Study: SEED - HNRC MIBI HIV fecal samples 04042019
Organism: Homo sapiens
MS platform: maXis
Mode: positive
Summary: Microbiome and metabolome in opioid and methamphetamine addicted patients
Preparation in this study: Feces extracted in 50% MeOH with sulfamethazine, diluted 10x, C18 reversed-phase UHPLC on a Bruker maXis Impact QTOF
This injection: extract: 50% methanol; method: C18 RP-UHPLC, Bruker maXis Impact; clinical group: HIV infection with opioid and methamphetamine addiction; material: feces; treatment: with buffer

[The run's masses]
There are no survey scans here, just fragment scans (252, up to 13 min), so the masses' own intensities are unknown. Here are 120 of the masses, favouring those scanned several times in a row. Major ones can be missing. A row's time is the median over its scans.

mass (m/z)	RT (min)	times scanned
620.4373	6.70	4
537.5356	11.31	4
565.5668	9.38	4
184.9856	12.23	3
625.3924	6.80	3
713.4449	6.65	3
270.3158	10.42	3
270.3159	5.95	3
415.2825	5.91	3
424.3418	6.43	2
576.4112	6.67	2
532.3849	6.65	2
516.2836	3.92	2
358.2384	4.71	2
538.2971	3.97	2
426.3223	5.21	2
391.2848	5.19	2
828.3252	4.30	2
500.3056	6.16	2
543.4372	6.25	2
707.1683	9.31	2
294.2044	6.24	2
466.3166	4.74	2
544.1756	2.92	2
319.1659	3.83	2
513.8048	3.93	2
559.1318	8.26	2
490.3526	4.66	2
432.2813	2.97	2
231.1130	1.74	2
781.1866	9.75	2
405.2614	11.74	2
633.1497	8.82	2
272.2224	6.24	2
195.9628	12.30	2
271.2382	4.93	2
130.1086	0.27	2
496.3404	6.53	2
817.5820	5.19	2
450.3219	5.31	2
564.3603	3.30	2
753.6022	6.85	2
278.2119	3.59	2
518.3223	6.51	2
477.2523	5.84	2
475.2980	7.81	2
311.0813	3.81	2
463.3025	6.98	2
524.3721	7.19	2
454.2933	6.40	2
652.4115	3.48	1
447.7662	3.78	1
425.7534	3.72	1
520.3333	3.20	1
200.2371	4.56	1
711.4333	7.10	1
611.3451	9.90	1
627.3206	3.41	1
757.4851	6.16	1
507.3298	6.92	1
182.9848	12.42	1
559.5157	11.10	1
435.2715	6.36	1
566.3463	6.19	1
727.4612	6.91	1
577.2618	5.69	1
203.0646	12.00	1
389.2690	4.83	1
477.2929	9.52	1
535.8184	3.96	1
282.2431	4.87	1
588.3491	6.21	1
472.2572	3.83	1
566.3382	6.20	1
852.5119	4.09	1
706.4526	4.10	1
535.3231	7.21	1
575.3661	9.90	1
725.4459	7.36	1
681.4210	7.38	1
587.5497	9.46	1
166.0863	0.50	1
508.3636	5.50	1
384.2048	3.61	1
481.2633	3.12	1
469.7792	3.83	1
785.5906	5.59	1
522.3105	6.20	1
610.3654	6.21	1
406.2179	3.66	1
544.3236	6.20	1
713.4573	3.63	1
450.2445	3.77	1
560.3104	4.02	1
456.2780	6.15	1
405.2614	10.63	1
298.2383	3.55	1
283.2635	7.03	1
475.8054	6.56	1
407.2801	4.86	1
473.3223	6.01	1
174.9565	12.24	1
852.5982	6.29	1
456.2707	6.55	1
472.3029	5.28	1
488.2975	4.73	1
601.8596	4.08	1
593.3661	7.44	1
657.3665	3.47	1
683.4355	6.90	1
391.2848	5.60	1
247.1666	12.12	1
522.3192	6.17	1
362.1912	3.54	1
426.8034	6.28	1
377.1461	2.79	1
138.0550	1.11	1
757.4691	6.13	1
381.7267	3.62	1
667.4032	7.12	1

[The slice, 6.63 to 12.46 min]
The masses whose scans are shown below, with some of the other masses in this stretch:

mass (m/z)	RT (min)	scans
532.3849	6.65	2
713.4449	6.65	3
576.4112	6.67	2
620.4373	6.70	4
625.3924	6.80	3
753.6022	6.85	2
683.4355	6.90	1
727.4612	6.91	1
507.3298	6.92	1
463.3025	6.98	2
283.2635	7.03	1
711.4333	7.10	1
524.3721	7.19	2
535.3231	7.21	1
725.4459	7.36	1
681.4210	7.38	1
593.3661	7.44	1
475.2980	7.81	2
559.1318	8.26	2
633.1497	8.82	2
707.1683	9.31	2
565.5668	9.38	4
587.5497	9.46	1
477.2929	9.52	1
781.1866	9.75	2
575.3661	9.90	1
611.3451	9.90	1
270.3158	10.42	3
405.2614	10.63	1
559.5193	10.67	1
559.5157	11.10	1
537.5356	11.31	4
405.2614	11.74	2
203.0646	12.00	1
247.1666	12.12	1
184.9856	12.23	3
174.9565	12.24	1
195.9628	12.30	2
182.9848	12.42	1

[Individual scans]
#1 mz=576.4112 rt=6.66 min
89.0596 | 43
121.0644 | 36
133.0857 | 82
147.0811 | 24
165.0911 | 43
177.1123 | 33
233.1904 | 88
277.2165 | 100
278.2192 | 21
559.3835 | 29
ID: [M+NH4]+ of C30H54O9; best candidate, uncertain: Anapoe-X-114, CC(C)(C)CC(C)(C)c1ccc(OCCOCCOCCOCCOCCOCCOCCOCCO)cc1. Likely class: Benzene and substituted derivatives.
Annotated peaks:
89.0596 = C4H9O2+
121.0644 = C8H9O+
133.0857 = C6H13O3+
147.0811 = C10H11O+
165.0911 = C10H13O2+
177.1123 = C8H17O4+
233.1904 = C16H25O+
277.2165 = C18H29O2+
559.3835 = C30H55O9+
Candidates for C30H54O9 [M+NH4]+, with the chance of each:
59% Anapoe-X-114, CC(C)(C)CC(C)(C)c1ccc(OCCOCCOCCOCCOCCOCCOCCOCCO)cc1
41% other

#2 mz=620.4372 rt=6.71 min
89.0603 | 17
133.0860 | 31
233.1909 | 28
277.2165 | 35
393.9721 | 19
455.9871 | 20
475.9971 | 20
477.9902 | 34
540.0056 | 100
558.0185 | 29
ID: The ion is C32H62NO10+. A better scan would help confirm this. Some main peaks are unassigned, so the spectrum may be mixed.

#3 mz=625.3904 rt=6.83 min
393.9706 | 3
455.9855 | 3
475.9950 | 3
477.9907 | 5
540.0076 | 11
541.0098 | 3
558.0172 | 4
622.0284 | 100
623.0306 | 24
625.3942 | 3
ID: Ion formula probably C32H58NaO10+. This ion alone may not settle the call. Some main peaks are unassigned, so the spectrum may be mixed.

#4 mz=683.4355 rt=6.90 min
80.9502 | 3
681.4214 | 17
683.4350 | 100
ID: Ion formula probably C35H64NaO11+. This ion alone may not settle the call.

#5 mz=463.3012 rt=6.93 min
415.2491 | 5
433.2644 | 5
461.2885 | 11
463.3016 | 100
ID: Ion formula probably C25H44NaO6+. A better scan would help confirm this.

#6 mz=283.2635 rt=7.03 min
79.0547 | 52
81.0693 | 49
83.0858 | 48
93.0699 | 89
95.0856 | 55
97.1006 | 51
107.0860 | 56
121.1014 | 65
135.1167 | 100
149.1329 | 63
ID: C18H35O2+; most likely C18H34O2 as [M+H]+. No structure assigned. Likely class: Fatty Acyls.
Annotated peaks:
79.0547 = C6H7+
81.0693 = C6H9+
83.0858 = C6H11+
93.0699 = C7H9+
95.0856 = C7H11+
97.1006 = C7H13+
107.0860 = C8H11+
121.1014 = C9H13+
135.1167 = C10H15+
149.1329 = C11H17+

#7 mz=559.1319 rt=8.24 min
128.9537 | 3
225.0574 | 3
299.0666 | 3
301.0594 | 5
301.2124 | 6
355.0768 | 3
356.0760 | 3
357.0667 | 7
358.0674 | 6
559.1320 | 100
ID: Likely siloxane background ion. A better scan would help confirm this.

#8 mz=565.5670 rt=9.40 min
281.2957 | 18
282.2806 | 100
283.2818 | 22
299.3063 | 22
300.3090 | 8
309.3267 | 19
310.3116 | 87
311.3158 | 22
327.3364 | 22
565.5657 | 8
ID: The ion is C36H73N2O2+. Likely class: Fatty Acyls.
Annotated peaks:
281.2957 = C18H37N2+
299.3063 = C18H39N2O+
309.3267 = C20H41N2+
310.3116 = C20H40NO+
327.3364 = C20H43N2O+
565.5657 = C36H73N2O2+ precursor

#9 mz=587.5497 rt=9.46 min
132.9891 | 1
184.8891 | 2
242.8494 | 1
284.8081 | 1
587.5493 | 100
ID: The ion is C36H72N2NaO2+. This ion alone may not settle the call.

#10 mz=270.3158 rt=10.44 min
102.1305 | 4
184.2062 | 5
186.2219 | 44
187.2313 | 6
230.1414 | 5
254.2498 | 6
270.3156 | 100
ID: The ion is C18H40N+. Likely class: Organonitrogen compounds. A better scan would help confirm this.
Annotated peaks:
184.2062 = C12H26N+
186.2219 = C12H28N+
270.3156 = C18H40N+ precursor

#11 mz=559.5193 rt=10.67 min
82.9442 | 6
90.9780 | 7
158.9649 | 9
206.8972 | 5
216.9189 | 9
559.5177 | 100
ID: Likely inorganic or metal-containing ion.

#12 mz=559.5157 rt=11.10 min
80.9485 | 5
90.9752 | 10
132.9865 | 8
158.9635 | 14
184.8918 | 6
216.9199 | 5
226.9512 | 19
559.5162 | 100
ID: Likely inorganic or metal-containing ion.

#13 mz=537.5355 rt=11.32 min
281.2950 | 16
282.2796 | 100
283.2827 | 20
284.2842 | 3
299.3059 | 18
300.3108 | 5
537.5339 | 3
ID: Tentatively N-[2-(hexadecanoylamino)ethyl]hexadecanamide, CCCCCCCCCCCCCCCC(=O)NCCNC(=O)CCCCCCCCCCCCCCC or a related isomer (C34H68N2O2, [M+H]+). Likely class: Fatty Acyls.
Annotated peaks:
281.2950 = C18H37N2+
282.2796 = C18H36NO+
299.3059 = C18H39N2O+
537.5339 = C34H69N2O2+ precursor

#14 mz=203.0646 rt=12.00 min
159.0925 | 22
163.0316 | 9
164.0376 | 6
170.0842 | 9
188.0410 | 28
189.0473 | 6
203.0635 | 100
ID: C11H11N2S+; most likely C11H10N2S as [M+H]+. No structure assigned. Likely class: Benzimidazoles.
Annotated peaks:
159.0925 = C10H11N2+
163.0316 = C8H7N2S+
170.0842 = C11H10N2+•
188.0410 = C10H8N2S+•
203.0635 = C11H11N2S+ precursor
Candidates, with the chance of each:
27% 1,6-dimethyl-[1,3]thiazolo[3,2-a]benzimidazole, Cc1ccc2c(c1)nc1scc(C)n12 as [M+H]+
15% 1,4-dimethyl-[1,3]thiazolo[3,2-a]benzimidazol-4-ium, Cc1csc2n1c1ccccc1[n+]2C as [M]+
10% Cc1ccc2nc3scc(C)n3c2c1 as [M+H]+ (in silico)
48% other

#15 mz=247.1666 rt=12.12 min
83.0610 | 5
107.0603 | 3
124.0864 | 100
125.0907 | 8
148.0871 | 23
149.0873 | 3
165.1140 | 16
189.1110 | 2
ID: Ion formula probably C12H19N6+.
Annotated peaks:
83.0610 = C4H7N2+
124.0864 = C6H10N3+
148.0871 = C8H10N3+
165.1140 = C8H13N4+

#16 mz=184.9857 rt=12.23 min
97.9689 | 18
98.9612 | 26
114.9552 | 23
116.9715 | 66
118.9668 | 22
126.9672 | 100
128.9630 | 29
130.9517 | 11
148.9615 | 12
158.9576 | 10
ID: Likely inorganic or metal-containing ion.

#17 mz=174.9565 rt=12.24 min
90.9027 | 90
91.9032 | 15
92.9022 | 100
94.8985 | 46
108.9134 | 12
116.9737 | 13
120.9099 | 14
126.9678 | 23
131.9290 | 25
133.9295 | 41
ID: Likely inorganic or metal-containing ion.

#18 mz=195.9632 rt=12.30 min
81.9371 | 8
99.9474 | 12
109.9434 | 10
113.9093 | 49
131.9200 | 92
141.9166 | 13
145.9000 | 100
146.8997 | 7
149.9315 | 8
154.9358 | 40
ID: Likely inorganic or metal-containing ion.

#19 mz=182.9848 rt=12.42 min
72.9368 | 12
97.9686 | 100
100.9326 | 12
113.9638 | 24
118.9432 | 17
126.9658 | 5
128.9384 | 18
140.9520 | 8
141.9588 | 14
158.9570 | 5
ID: Likely inorganic or metal-containing ion.

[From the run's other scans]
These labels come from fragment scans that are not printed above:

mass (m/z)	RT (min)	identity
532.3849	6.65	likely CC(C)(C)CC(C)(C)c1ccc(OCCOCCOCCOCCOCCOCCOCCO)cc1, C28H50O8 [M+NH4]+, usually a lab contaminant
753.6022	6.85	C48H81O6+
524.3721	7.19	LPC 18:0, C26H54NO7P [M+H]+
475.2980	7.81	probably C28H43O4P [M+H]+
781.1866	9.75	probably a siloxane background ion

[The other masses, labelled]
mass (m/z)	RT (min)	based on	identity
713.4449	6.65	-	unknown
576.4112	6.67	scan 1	tentatively Anapoe-X-114, C30H54O9 [M+NH4]+, usually a lab contaminant
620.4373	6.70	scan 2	probably C32H62NO10+ (the spectrum may be mixed)
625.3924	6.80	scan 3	tentatively C32H58NaO10+ (the spectrum may be mixed)
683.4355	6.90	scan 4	tentatively C35H64NaO11+
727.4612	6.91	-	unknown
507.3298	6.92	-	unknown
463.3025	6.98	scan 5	tentatively C25H44NaO6+
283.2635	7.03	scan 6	probably C18H34O2 [M+H]+
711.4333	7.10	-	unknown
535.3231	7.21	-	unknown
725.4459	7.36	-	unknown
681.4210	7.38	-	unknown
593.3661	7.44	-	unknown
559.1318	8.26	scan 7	probably a siloxane background ion
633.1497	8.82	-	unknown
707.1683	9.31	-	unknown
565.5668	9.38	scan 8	C36H73N2O2+
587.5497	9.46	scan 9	probably C36H72N2NaO2+
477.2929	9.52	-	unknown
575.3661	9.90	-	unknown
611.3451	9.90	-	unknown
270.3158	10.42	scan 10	probably C18H40N+
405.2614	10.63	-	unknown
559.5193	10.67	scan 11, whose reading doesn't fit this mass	unknown
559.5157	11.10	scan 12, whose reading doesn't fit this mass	unknown
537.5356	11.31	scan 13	tentatively N-[2-(hexadecanoylamino)ethyl]hexadecanamide or an isomer, C34H68N2O2 [M+H]+, usually a lab contaminant
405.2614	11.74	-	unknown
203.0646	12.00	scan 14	probably C11H10N2S [M+H]+
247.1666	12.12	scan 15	tentatively C12H19N6+
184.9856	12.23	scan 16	probably an inorganic or metal-containing ion
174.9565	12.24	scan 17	probably an inorganic or metal-containing ion
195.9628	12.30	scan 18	probably an inorganic or metal-containing ion
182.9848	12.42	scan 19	probably an inorganic or metal-containing ion